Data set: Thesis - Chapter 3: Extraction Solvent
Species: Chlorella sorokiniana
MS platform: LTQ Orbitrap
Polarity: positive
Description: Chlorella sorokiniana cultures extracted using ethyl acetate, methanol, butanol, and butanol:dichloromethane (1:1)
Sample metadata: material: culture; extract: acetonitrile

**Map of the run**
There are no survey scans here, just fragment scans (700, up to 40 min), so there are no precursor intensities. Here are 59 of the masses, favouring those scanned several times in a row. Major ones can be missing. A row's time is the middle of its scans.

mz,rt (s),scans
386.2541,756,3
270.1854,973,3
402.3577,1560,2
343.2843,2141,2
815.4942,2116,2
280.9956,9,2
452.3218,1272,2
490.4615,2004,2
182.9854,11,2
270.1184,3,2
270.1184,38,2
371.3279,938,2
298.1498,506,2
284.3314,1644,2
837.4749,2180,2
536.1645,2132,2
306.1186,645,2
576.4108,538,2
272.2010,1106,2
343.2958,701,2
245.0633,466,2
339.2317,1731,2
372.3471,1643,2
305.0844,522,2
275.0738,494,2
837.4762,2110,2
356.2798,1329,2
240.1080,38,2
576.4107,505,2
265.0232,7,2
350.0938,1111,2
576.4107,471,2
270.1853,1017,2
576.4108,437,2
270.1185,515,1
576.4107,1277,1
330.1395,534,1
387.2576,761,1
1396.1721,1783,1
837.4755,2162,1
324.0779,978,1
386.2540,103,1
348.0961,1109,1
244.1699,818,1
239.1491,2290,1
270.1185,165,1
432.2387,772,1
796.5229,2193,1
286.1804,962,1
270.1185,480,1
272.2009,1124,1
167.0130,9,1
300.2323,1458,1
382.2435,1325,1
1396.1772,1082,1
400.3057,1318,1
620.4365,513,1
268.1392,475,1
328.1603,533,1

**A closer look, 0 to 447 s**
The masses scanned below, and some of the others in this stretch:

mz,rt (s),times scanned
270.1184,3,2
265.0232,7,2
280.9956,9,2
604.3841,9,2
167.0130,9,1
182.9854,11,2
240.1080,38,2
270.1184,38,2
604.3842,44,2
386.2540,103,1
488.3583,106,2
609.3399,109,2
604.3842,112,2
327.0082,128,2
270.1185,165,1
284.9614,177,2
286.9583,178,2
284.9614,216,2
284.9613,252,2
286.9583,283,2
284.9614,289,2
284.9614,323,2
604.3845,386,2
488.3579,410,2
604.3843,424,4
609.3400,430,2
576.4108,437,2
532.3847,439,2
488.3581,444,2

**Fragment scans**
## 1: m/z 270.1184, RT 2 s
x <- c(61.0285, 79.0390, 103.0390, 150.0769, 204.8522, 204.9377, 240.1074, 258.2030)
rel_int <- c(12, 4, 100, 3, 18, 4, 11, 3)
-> Neutral losses: CH2O to 240.1074. Fragments with one fitting formula: 103.0390 C4H7O3+, 61.0285 C2H5O2+. Formula candidates: C9H20NO8+, score 0.36.

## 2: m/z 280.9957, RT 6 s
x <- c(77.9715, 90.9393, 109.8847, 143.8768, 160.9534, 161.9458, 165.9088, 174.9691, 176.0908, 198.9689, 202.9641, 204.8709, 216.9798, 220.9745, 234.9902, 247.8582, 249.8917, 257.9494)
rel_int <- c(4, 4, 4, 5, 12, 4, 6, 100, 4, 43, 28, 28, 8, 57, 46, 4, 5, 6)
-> Likely inorganic or metal-containing ion.

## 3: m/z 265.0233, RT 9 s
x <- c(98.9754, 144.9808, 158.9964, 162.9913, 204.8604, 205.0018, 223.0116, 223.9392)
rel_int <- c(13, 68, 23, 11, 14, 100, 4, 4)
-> Likely metal adduct ion.

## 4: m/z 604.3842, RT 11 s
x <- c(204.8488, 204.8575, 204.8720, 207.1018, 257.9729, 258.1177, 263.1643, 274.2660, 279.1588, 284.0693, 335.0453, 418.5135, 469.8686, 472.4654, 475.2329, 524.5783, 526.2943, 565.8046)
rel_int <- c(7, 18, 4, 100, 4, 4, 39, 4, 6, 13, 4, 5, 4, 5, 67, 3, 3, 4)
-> [M+NH4]+ of C34H50O8, probably Cc1cc(CCC(=O)OCCOCCOCCOC(=O)CCc2cc(C)c(O)c(C(C)(C)C)c2)cc(C(C)(C)C)c1O.
Candidates for C34H50O8 [M+NH4]+, with the chance of each: Cc1cc(CCC(=O)OCCOCCOCCOC(=O)CCc2cc(C)c(O)c(C(C)(C)C)c2)cc(C(C)(C)C)c1O 78%; something else 22%
Assigned peaks: m/z 475.2329 C26H35O8+ loss of C8H19N; m/z 279.1588 C16H23O4+ (piece *OCCOC(=O)CCc1cc(C)c(O)c(C(C)(C)C)c1); m/z 263.1643 C16H23O3+ (piece *CCOC(=O)CCc1cc(C)c(O)c(C(C)(C)C)c1); m/z 207.1018 C12H15O3+

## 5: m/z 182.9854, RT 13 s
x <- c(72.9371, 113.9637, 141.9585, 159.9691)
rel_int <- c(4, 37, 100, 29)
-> Likely inorganic or metal-containing ion.

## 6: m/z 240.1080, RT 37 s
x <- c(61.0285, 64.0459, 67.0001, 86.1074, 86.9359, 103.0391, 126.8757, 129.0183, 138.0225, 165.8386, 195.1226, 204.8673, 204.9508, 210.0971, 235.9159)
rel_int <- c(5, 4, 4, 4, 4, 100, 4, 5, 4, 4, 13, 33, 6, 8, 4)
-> Fragments with one fitting formula: 103.0391 C4H7O3+, 61.0285 C2H5O2+.

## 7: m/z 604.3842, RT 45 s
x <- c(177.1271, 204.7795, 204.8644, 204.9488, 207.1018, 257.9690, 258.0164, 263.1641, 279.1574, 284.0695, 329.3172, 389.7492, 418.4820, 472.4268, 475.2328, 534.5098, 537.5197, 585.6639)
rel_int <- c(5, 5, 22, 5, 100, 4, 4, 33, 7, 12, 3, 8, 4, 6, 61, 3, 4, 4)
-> Tentatively Cc1cc(CCC(=O)OCCOCCOCCOC(=O)CCc2cc(C)c(O)c(C(C)(C)C)c2)cc(C(C)(C)C)c1O or a related isomer (C34H50O8, [M+NH4]+). The call may need more than this one scan.
Candidates for C34H50O8 [M+NH4]+, with the chance of each: Cc1cc(CCC(=O)OCCOCCOCCOC(=O)CCc2cc(C)c(O)c(C(C)(C)C)c2)cc(C(C)(C)C)c1O 44%; something else 56%
Assigned peaks: m/z 475.2328 C26H35O8+ loss of C8H19N; m/z 263.1641 C16H23O3+; m/z 207.1018 C12H15O3+; m/z 177.1271 C12H17O+

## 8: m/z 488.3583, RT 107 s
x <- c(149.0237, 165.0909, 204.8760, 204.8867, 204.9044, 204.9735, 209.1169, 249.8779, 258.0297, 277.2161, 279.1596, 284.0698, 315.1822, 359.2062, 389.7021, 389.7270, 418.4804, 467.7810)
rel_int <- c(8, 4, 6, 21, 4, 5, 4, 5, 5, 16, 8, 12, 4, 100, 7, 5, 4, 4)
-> Formula candidates: C26H50NO7+, score 0.11.

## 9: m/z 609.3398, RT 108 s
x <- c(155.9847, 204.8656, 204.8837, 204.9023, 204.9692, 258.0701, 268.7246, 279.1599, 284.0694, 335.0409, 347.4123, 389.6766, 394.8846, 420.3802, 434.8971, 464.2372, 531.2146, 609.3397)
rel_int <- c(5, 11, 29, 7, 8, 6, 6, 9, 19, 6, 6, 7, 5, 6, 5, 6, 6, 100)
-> Ion formula C34H50NaO8+; adduct and structure open. Another ion of the same compound would help confirm this.

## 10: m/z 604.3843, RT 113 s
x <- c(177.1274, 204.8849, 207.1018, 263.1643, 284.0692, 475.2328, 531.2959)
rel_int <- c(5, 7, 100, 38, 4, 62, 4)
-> [M+NH4]+ of C34H50O8, probably Cc1cc(CCC(=O)OCCOCCOCCOC(=O)CCc2cc(C)c(O)c(C(C)(C)C)c2)cc(C(C)(C)C)c1O.
Candidates for C34H50O8 [M+NH4]+, with the chance of each: Cc1cc(CCC(=O)OCCOCCOCCOC(=O)CCc2cc(C)c(O)c(C(C)(C)C)c2)cc(C(C)(C)C)c1O 80%; something else 20%
Assigned peaks: m/z 475.2328 C26H35O8+ loss of C8H19N; m/z 263.1643 C16H23O3+ (piece *CCOC(=O)CCc1cc(C)c(O)c(C(C)(C)C)c1); m/z 207.1018 C12H15O3+; m/z 177.1274 C12H17O+ (piece *Cc1cc(C)c(O)c(C(C)(C)C)c1)

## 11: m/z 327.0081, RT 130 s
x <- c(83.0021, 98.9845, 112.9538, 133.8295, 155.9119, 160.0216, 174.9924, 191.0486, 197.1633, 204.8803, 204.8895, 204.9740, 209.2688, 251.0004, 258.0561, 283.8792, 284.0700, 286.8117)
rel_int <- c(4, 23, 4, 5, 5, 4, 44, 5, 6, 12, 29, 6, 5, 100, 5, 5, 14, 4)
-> Ion formula C9H19Cl3O4P+; adduct and structure open. A better scan would help confirm this.

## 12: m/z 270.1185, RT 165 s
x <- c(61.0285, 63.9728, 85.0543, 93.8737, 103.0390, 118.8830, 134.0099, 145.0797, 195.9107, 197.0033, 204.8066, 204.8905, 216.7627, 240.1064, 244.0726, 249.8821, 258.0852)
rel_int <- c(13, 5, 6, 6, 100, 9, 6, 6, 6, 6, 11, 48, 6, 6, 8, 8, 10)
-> Fragments with one fitting formula: 103.0390 C4H7O3+, 61.0285 C2H5O2+.

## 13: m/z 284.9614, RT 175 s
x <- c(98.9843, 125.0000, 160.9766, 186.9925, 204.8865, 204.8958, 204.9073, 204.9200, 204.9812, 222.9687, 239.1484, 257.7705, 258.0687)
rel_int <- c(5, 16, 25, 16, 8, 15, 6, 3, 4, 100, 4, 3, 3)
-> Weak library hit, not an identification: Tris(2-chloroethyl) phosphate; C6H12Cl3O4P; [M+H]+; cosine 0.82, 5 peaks.

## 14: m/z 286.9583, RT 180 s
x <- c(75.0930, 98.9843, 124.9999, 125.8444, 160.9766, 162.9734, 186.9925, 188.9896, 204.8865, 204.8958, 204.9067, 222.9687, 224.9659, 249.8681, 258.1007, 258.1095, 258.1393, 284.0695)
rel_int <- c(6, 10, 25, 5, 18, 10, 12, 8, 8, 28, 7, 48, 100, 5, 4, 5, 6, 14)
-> Likely inorganic or metal-containing ion. A better scan would help confirm this.

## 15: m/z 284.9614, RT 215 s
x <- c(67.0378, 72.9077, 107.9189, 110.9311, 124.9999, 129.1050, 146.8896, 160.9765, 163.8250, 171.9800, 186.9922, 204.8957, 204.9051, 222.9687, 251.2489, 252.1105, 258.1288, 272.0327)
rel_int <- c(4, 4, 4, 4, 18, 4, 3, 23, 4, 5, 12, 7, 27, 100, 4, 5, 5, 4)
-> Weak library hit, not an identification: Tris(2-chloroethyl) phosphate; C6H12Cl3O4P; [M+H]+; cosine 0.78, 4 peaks.

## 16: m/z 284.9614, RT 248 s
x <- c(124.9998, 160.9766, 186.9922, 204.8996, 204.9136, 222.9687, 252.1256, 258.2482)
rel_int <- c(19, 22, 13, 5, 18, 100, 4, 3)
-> Tentatively Tris(2-chloroethyl) phosphate, O=P(OCCCl)(OCCCl)OCCCl or a related isomer (C6H12Cl3O4P, [M+H]+).
Candidates for C6H12Cl3O4P [M+H]+, with the chance of each: Tris(2-chloroethyl) phosphate, O=P(OCCCl)(OCCCl)OCCCl 41%; something else 59%

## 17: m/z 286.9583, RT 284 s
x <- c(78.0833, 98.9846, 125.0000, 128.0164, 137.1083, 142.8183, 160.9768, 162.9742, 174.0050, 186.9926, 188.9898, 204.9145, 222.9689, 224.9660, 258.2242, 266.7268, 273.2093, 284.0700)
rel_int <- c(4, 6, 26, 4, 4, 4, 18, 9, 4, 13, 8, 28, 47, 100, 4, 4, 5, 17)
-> Likely inorganic or metal-containing ion.

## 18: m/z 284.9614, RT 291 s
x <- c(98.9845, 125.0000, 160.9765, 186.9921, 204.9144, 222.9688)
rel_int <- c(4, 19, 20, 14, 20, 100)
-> [M+H]+, C6H12Cl3O4P, O=P(OCCCl)(OCCCl)OCCCl, Tris(2-chloroethyl) phosphate [level 2]

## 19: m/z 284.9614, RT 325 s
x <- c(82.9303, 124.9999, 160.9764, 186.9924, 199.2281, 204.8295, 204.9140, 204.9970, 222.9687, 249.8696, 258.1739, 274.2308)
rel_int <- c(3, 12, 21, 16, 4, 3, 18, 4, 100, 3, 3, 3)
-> Tentatively Tris(2-chloroethyl) phosphate, O=P(OCCCl)(OCCCl)OCCCl or a related isomer (C6H12Cl3O4P, [M+H]+).
Candidates for C6H12Cl3O4P [M+H]+, with the chance of each: Tris(2-chloroethyl) phosphate, O=P(OCCCl)(OCCCl)OCCCl 41%; something else 59%

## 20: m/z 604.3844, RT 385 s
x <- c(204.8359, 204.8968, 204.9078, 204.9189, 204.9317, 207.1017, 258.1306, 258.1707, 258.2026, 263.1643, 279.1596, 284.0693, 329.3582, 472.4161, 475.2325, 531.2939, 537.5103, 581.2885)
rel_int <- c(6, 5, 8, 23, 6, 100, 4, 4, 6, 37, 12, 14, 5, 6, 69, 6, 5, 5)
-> [M+NH4]+ of C34H50O8, probably Cc1cc(CCC(=O)OCCOCCOCCOC(=O)CCc2cc(C)c(O)c(C(C)(C)C)c2)cc(C(C)(C)C)c1O. Class: Benzene and substituted derivatives.
Candidates for C34H50O8 [M+NH4]+, with the chance of each: Cc1cc(CCC(=O)OCCOCCOCCOC(=O)CCc2cc(C)c(O)c(C(C)(C)C)c2)cc(C(C)(C)C)c1O 78%; something else 22%
Assigned peaks: m/z 531.2939 C30H43O8+ loss of C4H11N; m/z 475.2325 C26H35O8+ loss of C8H19N; m/z 472.4161 C31H54NO2+ loss of C3O6; m/z 279.1596 C16H23O4+ (piece *OCCOC(=O)CCc1cc(C)c(O)c(C(C)(C)C)c1); m/z 263.1643 C16H23O3+ (piece *CCOC(=O)CCc1cc(C)c(O)c(C(C)(C)C)c1); m/z 258.1707 C13H24NO4+; m/z 207.1017 C12H15O3+

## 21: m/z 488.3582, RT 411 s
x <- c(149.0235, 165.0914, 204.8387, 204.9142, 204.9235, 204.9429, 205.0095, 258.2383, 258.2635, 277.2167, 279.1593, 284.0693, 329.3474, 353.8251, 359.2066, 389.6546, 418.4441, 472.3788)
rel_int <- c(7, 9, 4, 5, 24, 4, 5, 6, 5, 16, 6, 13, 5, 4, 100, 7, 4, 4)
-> Tentatively CC(C)(C)CC(C)(C)c1ccc(OCCOCCOCCOCCOCCOCCO)cc1 or a related isomer (C26H46O7, [M+NH4]+).
Candidates for C26H46O7 [M+NH4]+, with the chance of each: CC(C)(C)CC(C)(C)c1ccc(OCCOCCOCCOCCOCCOCCO)cc1 36%; something else 64%
Assigned peaks: m/z 359.2066 C18H31O7+ loss of C8H19N; m/z 165.0914 C10H13O2+; m/z 149.0235 C8H5O3+

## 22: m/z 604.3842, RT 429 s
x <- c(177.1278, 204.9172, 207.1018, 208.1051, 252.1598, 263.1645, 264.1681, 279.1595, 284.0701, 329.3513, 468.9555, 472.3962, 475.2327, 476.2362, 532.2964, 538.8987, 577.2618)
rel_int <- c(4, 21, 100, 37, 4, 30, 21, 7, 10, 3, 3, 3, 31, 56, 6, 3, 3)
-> Tentatively Cc1cc(CCC(=O)OCCOCCOCCOC(=O)CCc2cc(C)c(O)c(C(C)(C)C)c2)cc(C(C)(C)C)c1O (C34H50O8, [M+NH4]+).
Candidates for C34H50O8 [M+NH4]+, with the chance of each: Cc1cc(CCC(=O)OCCOCCOCCOC(=O)CCc2cc(C)c(O)c(C(C)(C)C)c2)cc(C(C)(C)C)c1O 68%; something else 32%
Assigned peaks: m/z 475.2327 C26H35O8+ loss of C8H19N; m/z 279.1595 C16H23O4+; m/z 263.1645 C16H23O3+; m/z 207.1018 C12H15O3+; m/z 177.1278 C12H17O+

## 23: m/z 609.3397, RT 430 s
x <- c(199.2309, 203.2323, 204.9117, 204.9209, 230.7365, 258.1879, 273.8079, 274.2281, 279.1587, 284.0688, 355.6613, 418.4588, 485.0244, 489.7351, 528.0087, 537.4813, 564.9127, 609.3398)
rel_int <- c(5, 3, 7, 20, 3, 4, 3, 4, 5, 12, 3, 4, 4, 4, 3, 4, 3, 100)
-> Ion formula C34H50NaO8+; adduct and structure open. Another ion of the same compound would help confirm this.

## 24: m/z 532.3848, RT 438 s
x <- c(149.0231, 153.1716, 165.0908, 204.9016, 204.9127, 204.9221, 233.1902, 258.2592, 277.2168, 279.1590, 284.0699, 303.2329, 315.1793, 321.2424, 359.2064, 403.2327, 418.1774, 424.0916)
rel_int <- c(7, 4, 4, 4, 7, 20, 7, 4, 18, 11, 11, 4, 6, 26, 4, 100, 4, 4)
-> Tentatively CC(C)(C)CC(C)(C)c1ccc(OCCOCCOCCOCCOCCOCCOCCO)cc1 or a related isomer (C28H50O8, [M+NH4]+).
Candidates for C28H50O8 [M+NH4]+, with the chance of each: CC(C)(C)CC(C)(C)c1ccc(OCCOCCOCCOCCOCCOCCOCCO)cc1 33%; CCCCCC(C)(C)c1ccc(OCCOCCOCCOCCOCCOCCOCCO)cc1 6%; something else 61%
Assigned peaks: m/z 403.2327 C20H35O8+ loss of C8H19N; m/z 359.2064 C18H31O7+ loss of C10H23NO; m/z 315.1793 C16H27O6+; m/z 279.1590 C16H23O4+; m/z 277.2168 C18H29O2+; m/z 233.1902 C16H25O+; m/z 165.0908 C10H13O2+; m/z 149.0231 C8H5O3+

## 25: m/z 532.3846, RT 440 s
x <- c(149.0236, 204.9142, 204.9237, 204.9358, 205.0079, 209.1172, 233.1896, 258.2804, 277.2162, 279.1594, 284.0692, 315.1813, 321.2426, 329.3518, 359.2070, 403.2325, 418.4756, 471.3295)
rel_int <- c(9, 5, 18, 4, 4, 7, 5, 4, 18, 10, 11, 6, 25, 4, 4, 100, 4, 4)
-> Tentatively CC(C)(C)CC(C)(C)c1ccc(OCCOCCOCCOCCOCCOCCOCCO)cc1 or a related isomer (C28H50O8, [M+NH4]+).
Candidates for C28H50O8 [M+NH4]+, with the chance of each: CC(C)(C)CC(C)(C)c1ccc(OCCOCCOCCOCCOCCOCCOCCO)cc1 34%; CCCCCC(C)(C)c1ccc(OCCOCCOCCOCCOCCOCCOCCO)cc1 6%; something else 60%
Assigned peaks: m/z 403.2325 C20H35O8+ loss of C8H19N; m/z 359.2070 C18H31O7+ loss of C10H23NO; m/z 279.1594 C16H23O4+; m/z 277.2162 C18H29O2+; m/z 233.1896 C16H25O+; m/z 209.1172 C12H17O3+; m/z 149.0236 C8H5O3+

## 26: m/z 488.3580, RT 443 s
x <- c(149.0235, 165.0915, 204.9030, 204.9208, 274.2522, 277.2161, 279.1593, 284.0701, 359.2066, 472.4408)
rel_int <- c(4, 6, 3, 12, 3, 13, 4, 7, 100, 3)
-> Tentatively CC(C)(C)CC(C)(C)c1ccc(OCCOCCOCCOCCOCCOCCO)cc1 or a related isomer (C26H46O7, [M+NH4]+).
Candidates for C26H46O7 [M+NH4]+, with the chance of each: CC(C)(C)CC(C)(C)c1ccc(OCCOCCOCCOCCOCCOCCO)cc1 37%; something else 63%
Assigned peaks: m/z 359.2066 C18H31O7+ loss of C8H19N; m/z 165.0915 C10H13O2+; m/z 149.0235 C8H5O3+

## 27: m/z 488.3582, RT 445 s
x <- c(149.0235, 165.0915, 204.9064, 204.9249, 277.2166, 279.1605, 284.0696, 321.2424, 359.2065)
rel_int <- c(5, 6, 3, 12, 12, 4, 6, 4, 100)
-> Tentatively CC(C)(C)CC(C)(C)c1ccc(OCCOCCOCCOCCOCCOCCO)cc1 or a related isomer (C26H46O7, [M+NH4]+).
Candidates for C26H46O7 [M+NH4]+, with the chance of each: CC(C)(C)CC(C)(C)c1ccc(OCCOCCOCCOCCOCCOCCO)cc1 36%; something else 64%
Assigned peaks: m/z 359.2065 C18H31O7+ loss of C8H19N; m/z 165.0915 C10H13O2+; m/z 149.0235 C8H5O3+

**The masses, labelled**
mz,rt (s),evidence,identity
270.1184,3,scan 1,unknown
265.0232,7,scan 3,probably a metal adduct ion
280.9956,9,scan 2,probably an inorganic or metal-containing ion
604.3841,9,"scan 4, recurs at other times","likely Cc1cc(CCC(=O)OCCOCCOCCOC(=O)CCc2cc(C)c(O)c(C(C)(C)C)c2)cc(C(C)(C)C)c1O, C34H50O8 [M+NH4]+, usually a lab contaminant (perhaps background, or a peak's tail)"
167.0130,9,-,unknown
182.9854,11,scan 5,probably an inorganic or metal-containing ion
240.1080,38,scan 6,unknown
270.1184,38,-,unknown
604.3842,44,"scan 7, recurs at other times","tentatively Cc1cc(CCC(=O)OCCOCCOCCOC(=O)CCc2cc(C)c(O)c(C(C)(C)C)c2)cc(C(C)(C)C)c1O or an isomer, C34H50O8 [M+NH4]+, usually a lab contaminant (perhaps background, or a peak's tail)"
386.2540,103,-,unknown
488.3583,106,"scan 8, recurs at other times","unknown (perhaps background, or a peak's tail)"
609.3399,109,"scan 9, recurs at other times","probably C34H50NaO8+ (perhaps background, or a peak's tail)"
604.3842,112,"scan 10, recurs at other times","likely Cc1cc(CCC(=O)OCCOCCOCCOC(=O)CCc2cc(C)c(O)c(C(C)(C)C)c2)cc(C(C)(C)C)c1O, C34H50O8 [M+NH4]+, usually a lab contaminant (perhaps background, or a peak's tail)"
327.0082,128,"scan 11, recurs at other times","probably C9H19Cl3O4P+ (perhaps background, or a peak's tail)"
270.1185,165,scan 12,unknown
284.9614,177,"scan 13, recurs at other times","unknown (perhaps background, or a peak's tail)"
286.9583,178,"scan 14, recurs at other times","probably an inorganic or metal-containing ion (perhaps background, or a peak's tail)"
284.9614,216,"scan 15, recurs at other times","unknown (perhaps background, or a peak's tail)"
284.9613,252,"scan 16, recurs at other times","tentatively Tris(2-chloroethyl) phosphate or an isomer, C6H12Cl3O4P [M+H]+, usually a lab contaminant (perhaps background, or a peak's tail)"
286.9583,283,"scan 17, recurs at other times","probably an inorganic or metal-containing ion (perhaps background, or a peak's tail)"
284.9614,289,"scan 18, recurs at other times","putatively Tris(2-chloroethyl) phosphate, C6H12Cl3O4P [M+H]+, usually a lab contaminant (perhaps background, or a peak's tail)"
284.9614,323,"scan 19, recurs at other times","tentatively Tris(2-chloroethyl) phosphate or an isomer, C6H12Cl3O4P [M+H]+, usually a lab contaminant (perhaps background, or a peak's tail)"
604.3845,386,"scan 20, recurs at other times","likely Cc1cc(CCC(=O)OCCOCCOCCOC(=O)CCc2cc(C)c(O)c(C(C)(C)C)c2)cc(C(C)(C)C)c1O, C34H50O8 [M+NH4]+, usually a lab contaminant (perhaps background, or a peak's tail)"
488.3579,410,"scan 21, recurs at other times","tentatively CC(C)(C)CC(C)(C)c1ccc(OCCOCCOCCOCCOCCOCCO)cc1 or an isomer, C26H46O7 [M+NH4]+, usually a lab contaminant (perhaps background, or a peak's tail)"
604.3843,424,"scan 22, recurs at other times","tentatively Cc1cc(CCC(=O)OCCOCCOCCOC(=O)CCc2cc(C)c(O)c(C(C)(C)C)c2)cc(C(C)(C)C)c1O, C34H50O8 [M+NH4]+, usually a lab contaminant (perhaps background, or a peak's tail)"
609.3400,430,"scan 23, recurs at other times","probably C34H50NaO8+ (perhaps background, or a peak's tail)"
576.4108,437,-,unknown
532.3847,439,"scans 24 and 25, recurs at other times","tentatively CC(C)(C)CC(C)(C)c1ccc(OCCOCCOCCOCCOCCOCCOCCO)cc1 or an isomer, C28H50O8 [M+NH4]+, usually a lab contaminant (perhaps background, or a peak's tail)"
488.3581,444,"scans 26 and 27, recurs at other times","tentatively CC(C)(C)CC(C)(C)c1ccc(OCCOCCOCCOCCOCCOCCO)cc1 or an isomer, C26H46O7 [M+NH4]+, usually a lab contaminant (perhaps background, or a peak's tail)"